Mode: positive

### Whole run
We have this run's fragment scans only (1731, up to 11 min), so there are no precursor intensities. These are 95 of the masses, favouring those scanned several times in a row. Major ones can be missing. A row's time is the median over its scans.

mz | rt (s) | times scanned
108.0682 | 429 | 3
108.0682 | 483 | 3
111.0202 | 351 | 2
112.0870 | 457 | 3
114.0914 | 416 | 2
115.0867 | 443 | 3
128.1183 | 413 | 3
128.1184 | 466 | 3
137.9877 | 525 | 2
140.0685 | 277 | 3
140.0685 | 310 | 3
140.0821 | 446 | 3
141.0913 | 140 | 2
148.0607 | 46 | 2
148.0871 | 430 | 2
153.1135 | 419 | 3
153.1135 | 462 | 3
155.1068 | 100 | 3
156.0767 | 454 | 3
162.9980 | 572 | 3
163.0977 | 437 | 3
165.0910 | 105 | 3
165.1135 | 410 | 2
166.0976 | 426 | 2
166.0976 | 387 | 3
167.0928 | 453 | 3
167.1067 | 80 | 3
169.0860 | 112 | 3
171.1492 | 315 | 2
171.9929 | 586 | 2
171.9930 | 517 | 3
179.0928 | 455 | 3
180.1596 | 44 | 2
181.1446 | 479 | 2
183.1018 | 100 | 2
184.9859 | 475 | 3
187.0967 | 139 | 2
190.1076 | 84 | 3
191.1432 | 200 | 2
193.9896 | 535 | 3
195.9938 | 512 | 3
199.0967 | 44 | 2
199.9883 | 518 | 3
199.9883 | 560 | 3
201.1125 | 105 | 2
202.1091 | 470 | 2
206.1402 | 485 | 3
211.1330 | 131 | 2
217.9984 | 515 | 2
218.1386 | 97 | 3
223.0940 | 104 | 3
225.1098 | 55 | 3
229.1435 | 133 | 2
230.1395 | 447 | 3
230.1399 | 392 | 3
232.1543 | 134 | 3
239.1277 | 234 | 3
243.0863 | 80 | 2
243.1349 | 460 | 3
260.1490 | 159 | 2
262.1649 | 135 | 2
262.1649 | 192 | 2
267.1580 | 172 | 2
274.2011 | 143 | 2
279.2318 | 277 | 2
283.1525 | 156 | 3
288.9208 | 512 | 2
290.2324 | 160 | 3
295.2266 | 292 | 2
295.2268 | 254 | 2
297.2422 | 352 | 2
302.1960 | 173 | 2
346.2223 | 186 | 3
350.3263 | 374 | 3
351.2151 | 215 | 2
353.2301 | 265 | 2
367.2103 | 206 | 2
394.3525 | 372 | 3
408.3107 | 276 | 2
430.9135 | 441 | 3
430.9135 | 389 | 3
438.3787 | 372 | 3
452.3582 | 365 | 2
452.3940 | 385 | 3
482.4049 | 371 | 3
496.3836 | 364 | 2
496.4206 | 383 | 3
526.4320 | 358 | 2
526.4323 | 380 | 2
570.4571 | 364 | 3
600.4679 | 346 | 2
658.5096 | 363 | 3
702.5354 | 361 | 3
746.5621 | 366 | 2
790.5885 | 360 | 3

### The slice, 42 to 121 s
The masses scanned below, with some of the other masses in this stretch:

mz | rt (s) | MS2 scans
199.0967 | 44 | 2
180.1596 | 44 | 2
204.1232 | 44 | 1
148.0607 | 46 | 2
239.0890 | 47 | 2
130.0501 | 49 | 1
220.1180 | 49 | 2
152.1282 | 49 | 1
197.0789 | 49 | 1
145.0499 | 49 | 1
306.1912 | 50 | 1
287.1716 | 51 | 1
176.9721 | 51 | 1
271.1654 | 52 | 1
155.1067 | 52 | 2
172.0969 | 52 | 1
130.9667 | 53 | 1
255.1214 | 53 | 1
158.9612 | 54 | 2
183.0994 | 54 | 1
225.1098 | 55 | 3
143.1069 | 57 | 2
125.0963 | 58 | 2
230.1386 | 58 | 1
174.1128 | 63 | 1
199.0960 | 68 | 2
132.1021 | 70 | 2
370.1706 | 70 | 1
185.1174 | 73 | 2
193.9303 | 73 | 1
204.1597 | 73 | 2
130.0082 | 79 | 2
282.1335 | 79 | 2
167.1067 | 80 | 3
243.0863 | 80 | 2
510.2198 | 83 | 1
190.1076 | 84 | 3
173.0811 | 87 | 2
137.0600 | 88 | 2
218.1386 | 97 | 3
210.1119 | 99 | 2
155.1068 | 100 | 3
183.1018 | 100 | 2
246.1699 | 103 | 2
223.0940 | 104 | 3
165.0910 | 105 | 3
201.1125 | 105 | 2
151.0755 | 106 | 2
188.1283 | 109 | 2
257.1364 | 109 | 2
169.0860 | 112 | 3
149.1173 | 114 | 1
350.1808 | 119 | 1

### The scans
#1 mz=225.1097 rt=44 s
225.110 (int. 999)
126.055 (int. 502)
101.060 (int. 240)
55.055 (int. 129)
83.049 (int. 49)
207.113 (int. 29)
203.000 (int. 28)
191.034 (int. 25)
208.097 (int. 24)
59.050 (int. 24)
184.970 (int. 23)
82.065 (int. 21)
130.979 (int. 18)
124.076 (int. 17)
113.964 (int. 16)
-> Tentative composition C10H18NaO4+.

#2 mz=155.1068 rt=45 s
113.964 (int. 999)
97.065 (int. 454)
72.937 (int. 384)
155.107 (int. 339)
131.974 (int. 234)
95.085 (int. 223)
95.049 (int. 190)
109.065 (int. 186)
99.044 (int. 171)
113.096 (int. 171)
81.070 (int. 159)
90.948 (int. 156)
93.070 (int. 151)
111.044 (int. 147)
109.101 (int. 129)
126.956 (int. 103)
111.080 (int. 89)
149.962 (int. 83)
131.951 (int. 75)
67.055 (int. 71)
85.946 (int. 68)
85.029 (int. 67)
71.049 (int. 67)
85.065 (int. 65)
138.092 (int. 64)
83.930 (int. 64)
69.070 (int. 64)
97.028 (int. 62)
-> Likely formula C9H14O2 ([M+H]+, ion C9H15O2+).
Peak formulas, by exact mass: 67.055 C5H7+ loss of C4H8O2; 69.070 C5H9+ loss of C4H6O2; 71.049 C4H7O+ loss of C5H8O; 81.070 C6H9+ loss of C3H6O2; 85.029 C4H5O2+ loss of C5H10; 85.065 C5H9O+ loss of C4H6O; 93.070 C7H9+ loss of C2H6O2; 95.049 C6H7O+ loss of C3H8O; 95.085 C7H11+ loss of C2H4O2; 97.028 C5H5O2+ loss of C4H10; 97.065 C6H9O+ loss of C3H6O; 99.044 C5H7O2+ loss of C4H8; 109.065 C7H9O+ loss of C2H6O; 109.101 C8H13+ loss of CH2O2; 111.044 C6H7O2+ loss of C3H8; 111.080 C7H11O+ loss of C2H4O; 113.096 C7H13O+ loss of C2H2O; 155.107 C9H15O2+ (precursor)

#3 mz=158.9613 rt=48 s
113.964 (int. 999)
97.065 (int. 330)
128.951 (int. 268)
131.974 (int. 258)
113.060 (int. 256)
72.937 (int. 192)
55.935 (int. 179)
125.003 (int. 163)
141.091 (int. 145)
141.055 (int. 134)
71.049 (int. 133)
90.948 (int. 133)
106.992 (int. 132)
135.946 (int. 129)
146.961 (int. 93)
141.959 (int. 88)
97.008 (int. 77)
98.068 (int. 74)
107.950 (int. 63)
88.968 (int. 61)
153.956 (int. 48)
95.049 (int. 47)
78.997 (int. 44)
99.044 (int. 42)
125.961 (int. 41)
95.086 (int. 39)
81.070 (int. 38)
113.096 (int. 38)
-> Reads as inorganic or metal-containing ion.

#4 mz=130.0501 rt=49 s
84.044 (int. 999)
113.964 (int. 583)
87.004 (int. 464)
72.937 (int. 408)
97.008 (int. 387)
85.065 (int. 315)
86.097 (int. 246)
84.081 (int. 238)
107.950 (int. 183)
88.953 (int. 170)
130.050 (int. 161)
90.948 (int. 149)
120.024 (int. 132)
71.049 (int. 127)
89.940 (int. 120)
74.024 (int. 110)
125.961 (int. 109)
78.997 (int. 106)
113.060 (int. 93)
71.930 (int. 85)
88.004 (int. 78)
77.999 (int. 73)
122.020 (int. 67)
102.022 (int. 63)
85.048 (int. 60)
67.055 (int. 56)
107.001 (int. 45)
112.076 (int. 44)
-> Likely formula C5H7NO3 ([M+H]+, ion C5H8NO3+). Much of the strong signal is not assigned to this ion.

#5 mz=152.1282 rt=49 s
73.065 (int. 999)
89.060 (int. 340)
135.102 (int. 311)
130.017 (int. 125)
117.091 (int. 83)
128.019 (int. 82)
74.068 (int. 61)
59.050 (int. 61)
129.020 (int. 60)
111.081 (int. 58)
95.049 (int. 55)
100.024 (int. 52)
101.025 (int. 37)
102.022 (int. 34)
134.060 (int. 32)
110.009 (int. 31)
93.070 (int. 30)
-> Tentatively 2-(2-Ethoxyethoxy)ethanol, CCOCCOCCO (C6H14O3, [M+NH4]+).
Peak formulas, by exact mass: 59.050 C3H7O+; 73.065 C4H9O+; 89.060 C4H9O2+; 117.091 C6H13O2+ loss of H2O + NH3; 135.102 C6H15O3+ loss of NH3
Candidates for C6H14O3 [M+NH4]+, with the chance of each: 2-(2-Ethoxyethoxy)ethanol, CCOCCOCCO 0.70; other 0.30

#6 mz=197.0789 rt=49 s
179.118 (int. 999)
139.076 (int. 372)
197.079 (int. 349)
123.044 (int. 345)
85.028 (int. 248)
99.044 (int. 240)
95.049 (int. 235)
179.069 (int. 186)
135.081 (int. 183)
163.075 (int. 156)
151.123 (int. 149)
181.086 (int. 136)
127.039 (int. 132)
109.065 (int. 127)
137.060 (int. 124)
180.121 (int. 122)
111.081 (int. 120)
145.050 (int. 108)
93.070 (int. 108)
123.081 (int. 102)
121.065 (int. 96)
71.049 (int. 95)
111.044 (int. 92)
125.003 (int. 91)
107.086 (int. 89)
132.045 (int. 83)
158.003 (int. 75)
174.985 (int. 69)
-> Precursor loses H2O to 179.069. By mass alone: 145.050 C6H9O4+, 127.039 C6H7O3+, 123.044 C7H7O2+, 111.081 C7H11O+, 107.086 C8H11+, 99.044 C5H7O2+, 95.049 C6H7O+, 85.028 C4H5O2+, 71.049 C4H7O+.

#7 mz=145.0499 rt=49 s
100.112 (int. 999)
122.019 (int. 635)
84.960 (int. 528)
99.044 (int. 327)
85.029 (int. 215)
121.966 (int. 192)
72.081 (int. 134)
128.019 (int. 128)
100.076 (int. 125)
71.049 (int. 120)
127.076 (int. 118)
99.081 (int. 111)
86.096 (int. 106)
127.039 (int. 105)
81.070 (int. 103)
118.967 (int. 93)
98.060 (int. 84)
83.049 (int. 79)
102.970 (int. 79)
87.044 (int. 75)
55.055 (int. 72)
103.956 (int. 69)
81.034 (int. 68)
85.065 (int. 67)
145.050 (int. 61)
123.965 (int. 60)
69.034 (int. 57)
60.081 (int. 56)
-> Precursor loses H2O to 127.039, CH2O2 to 99.044, C2H4O2 to 85.029, C2H2O3 to 71.049. By mass alone: 127.039 C6H7O3+, 99.044 C5H7O2+, 87.044 C4H7O2+, 85.065 C5H9O+, 85.029 C4H5O2+, 83.049 C5H7O+, 81.034 C5H5O+, 71.049 C4H7O+, 69.034 C4H5O+. Often a marker: 85.029 (the acylcarnitine marker); isomers are possible.

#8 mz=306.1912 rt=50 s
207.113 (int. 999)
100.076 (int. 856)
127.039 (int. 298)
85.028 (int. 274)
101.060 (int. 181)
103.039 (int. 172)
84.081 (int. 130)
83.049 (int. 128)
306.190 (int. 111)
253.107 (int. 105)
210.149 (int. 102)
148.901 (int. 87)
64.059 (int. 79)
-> Tentative composition C14H28NO6+. A better scan would help confirm this.
Peak formulas, by exact mass: 83.049 C5H7O+; 84.081 C5H10N+; 85.028 C4H5O2+; 100.076 C5H10NO+; 101.060 C5H9O2+; 103.039 C4H7O3+; 127.039 C6H7O3+; 210.149 C12H20NO2+; 306.190 C14H28NO6+ (precursor)
Candidates for C14H27NO6 [M+H]+, with the chance of each: amiprilose, CN(C)CCCOC1C(C(O)CO)OC2OC(C)(C)OC21 0.19; other 0.81

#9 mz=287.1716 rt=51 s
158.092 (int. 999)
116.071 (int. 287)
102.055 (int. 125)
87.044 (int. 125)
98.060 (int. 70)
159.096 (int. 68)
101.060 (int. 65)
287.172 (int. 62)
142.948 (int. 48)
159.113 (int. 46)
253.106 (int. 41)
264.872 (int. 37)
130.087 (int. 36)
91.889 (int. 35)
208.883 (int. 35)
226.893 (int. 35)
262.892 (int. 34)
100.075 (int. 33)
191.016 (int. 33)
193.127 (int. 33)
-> Likely formula C12H22N4O4 ([M+H]+, ion C12H23N4O4+).
Peak formulas, by exact mass: 87.044 C4H7O2+; 98.060 C5H8NO+ loss of C7H15N3O3; 101.060 C5H9O2+ loss of C7H14N4O2; 102.055 C4H8NO2+ loss of C8H15N3O2; 116.071 C5H10NO2+ loss of C7H13N3O2; 158.092 C6H12N3O2+ loss of C6H11NO2; 159.113 C7H15N2O2+ loss of C5H8N2O2; 287.172 C12H23N4O4+ (precursor)

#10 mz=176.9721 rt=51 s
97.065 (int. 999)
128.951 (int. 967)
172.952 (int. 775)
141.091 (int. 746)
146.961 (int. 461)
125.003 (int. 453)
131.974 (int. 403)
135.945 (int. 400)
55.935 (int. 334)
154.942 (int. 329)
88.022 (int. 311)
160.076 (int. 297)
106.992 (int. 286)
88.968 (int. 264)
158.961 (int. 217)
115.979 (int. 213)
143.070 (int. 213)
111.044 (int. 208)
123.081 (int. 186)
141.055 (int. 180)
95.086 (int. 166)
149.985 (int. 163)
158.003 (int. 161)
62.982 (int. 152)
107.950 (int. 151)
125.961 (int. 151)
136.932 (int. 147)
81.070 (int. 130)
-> Reads as inorganic or metal-containing ion.

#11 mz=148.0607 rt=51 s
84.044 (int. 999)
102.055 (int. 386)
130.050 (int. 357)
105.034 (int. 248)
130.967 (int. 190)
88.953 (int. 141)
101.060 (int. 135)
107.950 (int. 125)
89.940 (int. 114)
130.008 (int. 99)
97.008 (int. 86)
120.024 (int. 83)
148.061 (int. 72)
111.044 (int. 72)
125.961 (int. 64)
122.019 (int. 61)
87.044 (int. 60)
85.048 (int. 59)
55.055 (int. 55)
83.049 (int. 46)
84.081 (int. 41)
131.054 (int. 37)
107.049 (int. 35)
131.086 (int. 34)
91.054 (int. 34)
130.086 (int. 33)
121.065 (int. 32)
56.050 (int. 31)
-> Best structure, with high confidence: glutamic acid, NC(CCC(=O)O)C(=O)O (C5H9NO4, [M+H]+).
Peak formulas, by exact mass: 55.055 C4H7+ loss of CH3NO4; 84.044 C4H6NO+ loss of CH2O2 + H2O; 87.044 C4H7O2+ loss of CH3NO2; 102.055 C4H8NO2+ loss of CH2O2; 130.050 C5H8NO3+ loss of H2O; 148.061 C5H10NO4+ (precursor)
Candidates for C5H9NO4 [M+H]+, with the chance of each: glutamic acid, NC(CCC(=O)O)C(=O)O 0.92; other 0.08

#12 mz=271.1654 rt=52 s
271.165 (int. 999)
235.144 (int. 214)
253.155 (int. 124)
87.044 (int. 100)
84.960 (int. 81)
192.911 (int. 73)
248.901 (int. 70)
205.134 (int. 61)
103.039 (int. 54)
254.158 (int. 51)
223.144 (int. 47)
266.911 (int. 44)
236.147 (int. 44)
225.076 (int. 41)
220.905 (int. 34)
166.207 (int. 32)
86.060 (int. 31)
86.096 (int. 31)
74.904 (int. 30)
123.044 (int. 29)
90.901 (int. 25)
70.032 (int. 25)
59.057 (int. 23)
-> Likely formula C13H22N2O4 ([M+H]+, ion C13H23N2O4+). A better scan would help confirm this.
Peak formulas, by exact mass: 86.060 C4H8NO+ loss of C9H15NO3; 86.096 C5H12N+ loss of C8H11NO4; 87.044 C4H7O2+ loss of C9H16N2O2; 103.039 C4H7O3+ loss of C9H16N2O; 123.044 C7H7O2+ loss of C6H16N2O2; 205.134 C12H17N2O+; 223.144 C12H19N2O2+ loss of CH4O2; 235.144 C13H19N2O2+ loss of 2 H2O; 253.155 C13H21N2O3+ loss of H2O; 271.165 C13H23N2O4+ (precursor)

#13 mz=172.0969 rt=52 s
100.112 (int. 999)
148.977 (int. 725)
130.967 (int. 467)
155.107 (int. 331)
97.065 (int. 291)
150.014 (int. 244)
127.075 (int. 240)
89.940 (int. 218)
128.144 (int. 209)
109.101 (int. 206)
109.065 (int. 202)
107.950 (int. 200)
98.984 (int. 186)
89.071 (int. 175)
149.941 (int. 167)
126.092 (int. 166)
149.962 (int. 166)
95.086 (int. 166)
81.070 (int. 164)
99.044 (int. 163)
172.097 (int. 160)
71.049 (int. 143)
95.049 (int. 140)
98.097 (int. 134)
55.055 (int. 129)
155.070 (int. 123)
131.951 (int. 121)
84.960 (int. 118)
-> Ion formula C8H14NO3+; adduct and structure open.

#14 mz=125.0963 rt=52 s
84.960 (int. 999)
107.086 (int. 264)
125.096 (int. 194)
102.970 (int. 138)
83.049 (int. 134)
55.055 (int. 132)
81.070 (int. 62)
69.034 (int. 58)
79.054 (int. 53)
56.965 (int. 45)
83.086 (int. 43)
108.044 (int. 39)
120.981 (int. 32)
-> Likely formula C8H12O ([M+H]+, ion C8H13O+). Much of the strong signal is not assigned to this ion.

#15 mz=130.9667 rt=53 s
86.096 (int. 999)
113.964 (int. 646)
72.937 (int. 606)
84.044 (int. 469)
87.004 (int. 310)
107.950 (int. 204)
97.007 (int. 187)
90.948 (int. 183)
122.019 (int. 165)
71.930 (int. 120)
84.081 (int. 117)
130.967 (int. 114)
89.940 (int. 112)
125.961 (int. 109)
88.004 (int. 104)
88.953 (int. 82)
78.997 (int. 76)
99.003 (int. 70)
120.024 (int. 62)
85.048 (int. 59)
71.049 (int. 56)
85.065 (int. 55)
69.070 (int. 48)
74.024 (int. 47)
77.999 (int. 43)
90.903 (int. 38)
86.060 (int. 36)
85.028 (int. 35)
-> Likely iron adduct ion: FeC2H5NO2+.

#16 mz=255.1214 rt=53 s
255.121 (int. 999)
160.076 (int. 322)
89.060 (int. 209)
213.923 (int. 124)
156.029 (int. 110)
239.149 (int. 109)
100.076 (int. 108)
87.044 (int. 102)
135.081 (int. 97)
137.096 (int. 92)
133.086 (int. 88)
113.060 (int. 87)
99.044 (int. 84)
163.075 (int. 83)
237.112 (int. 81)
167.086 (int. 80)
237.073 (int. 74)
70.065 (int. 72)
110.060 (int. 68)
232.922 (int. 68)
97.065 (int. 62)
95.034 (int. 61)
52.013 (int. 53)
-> Precursor loses H2O to 237.112. By mass alone: 167.086 C13H11+, 137.096 C9H13O+, 135.081 C9H11O+, 133.086 C6H13O3+, 113.060 C6H9O2+, 110.060 C6H8NO+, 100.076 C5H10NO+, 99.044 C5H7O2+, 97.065 C6H9O+, 89.060 C4H9O2+, 87.044 C4H7O2+, 70.065 C4H8N+. Often a marker: 133.086 (polyethylene glycol unit), 89.060 (polyethylene glycol unit), 70.065 (proline immonium); isomers are possible.

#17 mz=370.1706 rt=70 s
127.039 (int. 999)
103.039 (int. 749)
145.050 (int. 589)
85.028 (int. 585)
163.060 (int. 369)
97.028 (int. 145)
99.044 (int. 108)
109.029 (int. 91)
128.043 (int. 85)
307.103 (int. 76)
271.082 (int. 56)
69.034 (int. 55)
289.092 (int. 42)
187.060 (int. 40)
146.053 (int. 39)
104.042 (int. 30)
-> Likely formula C14H24O10 ([M+NH4]+, ion C14H28NO10+). Class: Saccharolipids.
Peak formulas, by exact mass: 69.034 C4H5O+; 85.028 C4H5O2+; 97.028 C5H5O2+; 99.044 C5H7O2+; 103.039 C4H7O3+; 109.029 C6H5O2+; 127.039 C6H7O3+; 145.050 C6H9O4+; 163.060 C6H11O5+; 271.082 C12H15O7+; 289.092 C12H17O8+; 307.103 C12H19O9+
Candidates for C14H24O10 [M+NH4]+, with the chance of each: CCOC1OC(COC(=O)CC(C)(O)CC(=O)O)C(O)C(O)C1O 0.23; CCOC1OC(CO)C(OC(=O)CC(C)(O)CC(=O)O)C(O)C1O 0.07; other 0.70

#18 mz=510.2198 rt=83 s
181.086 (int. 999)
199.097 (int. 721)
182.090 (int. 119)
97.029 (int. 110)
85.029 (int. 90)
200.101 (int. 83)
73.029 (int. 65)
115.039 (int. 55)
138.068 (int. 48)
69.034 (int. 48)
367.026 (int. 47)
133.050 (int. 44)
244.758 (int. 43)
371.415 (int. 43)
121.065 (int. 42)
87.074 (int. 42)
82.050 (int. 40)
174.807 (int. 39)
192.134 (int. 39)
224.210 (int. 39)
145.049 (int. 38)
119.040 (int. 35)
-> Likely formula C21H32O13 ([M+NH4]+, ion C21H36NO13+).
Peak formulas, by exact mass: 69.034 C4H5O+; 73.029 C3H5O2+; 85.029 C4H5O2+; 97.029 C5H5O2+; 115.039 C5H7O3+; 121.065 C8H9O+; 133.050 C5H9O4+; 181.086 C10H13O3+; 199.097 C10H15O4+

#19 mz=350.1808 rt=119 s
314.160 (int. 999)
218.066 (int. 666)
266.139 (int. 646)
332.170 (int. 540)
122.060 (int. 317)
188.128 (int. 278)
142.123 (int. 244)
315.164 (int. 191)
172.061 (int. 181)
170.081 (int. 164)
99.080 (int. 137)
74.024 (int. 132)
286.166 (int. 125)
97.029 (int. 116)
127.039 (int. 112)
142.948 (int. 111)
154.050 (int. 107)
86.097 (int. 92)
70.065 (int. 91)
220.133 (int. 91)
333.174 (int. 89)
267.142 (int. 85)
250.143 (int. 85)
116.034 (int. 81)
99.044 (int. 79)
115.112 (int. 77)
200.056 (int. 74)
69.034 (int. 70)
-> Likely formula C15H27NO8 ([M+H]+, ion C15H28NO8+).
Peak formulas, by exact mass: 69.034 C4H5O+; 70.065 C4H8N+; 74.024 C2H4NO2+; 86.097 C5H12N+; 97.029 C5H5O2+; 99.044 C5H7O2+; 99.080 C6H11O+; 115.112 C7H15O+; 116.034 C4H6NO3+; 122.060 C7H8NO+; 127.039 C6H7O3+; 142.123 C8H16NO+; 154.050 C7H8NO3+; 170.081 C8H12NO3+ loss of C7H16O5; 172.061 C7H10NO4+ loss of C8H18O4; 188.128 C9H18NO3+ loss of C6H10O5; 218.066 C8H12NO6+ loss of C7H16O2; 220.133 C13H18NO2+; 250.143 C14H20NO3+; 266.139 C14H20NO4+; 286.166 C14H24NO5+ loss of CH2O2 + H2O; 314.160 C15H24NO6+ loss of 2 H2O; 332.170 C15H26NO7+ loss of H2O

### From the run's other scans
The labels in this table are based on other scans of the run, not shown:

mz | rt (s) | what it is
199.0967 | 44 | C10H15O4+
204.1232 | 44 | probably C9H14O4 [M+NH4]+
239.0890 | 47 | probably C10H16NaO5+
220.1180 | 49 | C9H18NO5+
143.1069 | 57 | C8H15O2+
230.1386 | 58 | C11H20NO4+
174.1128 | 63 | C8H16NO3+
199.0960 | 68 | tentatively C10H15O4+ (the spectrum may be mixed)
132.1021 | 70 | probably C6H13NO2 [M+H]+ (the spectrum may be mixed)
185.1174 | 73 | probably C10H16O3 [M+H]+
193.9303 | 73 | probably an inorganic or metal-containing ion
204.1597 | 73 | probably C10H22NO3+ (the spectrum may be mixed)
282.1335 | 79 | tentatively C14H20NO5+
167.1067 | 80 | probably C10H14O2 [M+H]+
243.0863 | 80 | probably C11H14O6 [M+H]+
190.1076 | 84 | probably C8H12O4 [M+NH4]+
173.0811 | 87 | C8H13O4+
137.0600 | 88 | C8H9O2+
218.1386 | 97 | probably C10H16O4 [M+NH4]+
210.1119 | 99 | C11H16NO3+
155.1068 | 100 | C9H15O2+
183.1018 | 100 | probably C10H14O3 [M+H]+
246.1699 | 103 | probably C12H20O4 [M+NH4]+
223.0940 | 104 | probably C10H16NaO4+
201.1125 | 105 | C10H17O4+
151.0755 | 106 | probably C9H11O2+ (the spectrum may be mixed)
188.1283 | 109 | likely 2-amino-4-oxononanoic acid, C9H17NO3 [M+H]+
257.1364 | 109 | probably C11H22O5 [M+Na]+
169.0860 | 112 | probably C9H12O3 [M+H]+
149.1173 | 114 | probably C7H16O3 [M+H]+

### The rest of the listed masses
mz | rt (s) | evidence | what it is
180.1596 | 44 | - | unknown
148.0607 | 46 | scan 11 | glutamic acid, C5H9NO4 [M+H]+
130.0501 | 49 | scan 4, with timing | probably [M+H-H2O]+ of the molecule that gives 148.0607 (glutamic acid)
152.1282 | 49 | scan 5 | tentatively 2-(2-Ethoxyethoxy)ethanol, C6H14O3 [M+NH4]+, usually a lab contaminant
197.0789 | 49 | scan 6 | unknown
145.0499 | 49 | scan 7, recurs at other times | unknown (perhaps background, or a peak's tail)
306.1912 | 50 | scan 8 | tentatively C14H28NO6+
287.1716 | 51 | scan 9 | probably C12H22N4O4 [M+H]+
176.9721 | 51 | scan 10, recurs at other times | probably an inorganic or metal-containing ion (perhaps background, or a peak's tail)
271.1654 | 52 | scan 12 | probably C13H22N2O4 [M+H]+
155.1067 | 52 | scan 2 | probably C9H14O2 [M+H]+
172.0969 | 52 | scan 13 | probably C8H14NO3+
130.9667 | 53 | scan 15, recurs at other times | probably an iron adduct ion (perhaps background, or a peak's tail)
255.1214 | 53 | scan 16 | unknown
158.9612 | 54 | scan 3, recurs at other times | probably an inorganic or metal-containing ion (perhaps background, or a peak's tail)
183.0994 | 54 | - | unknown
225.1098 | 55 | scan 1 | tentatively C10H18NaO4+
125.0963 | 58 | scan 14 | probably C8H12O [M+H]+ (the spectrum may be mixed)
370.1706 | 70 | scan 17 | probably C14H24O10 [M+NH4]+
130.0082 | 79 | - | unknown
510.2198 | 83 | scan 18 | probably C21H32O13 [M+NH4]+
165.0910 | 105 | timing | probably [M+H-H2O]+ of the molecule that gives 183.1018 (C10H14O3)
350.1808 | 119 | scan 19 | probably C15H27NO8 [M+H]+

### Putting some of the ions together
- At 46 s, 2 masses probably come from one molecule, glutamic acid (C5H9NO4): 148.0607 [M+H]+ and 130.0501 [M+H-H2O]+.
- At 100 s, 2 masses probably come from one molecule, C10H14O3: 183.1018 [M+H]+ and 165.0910 [M+H-H2O]+.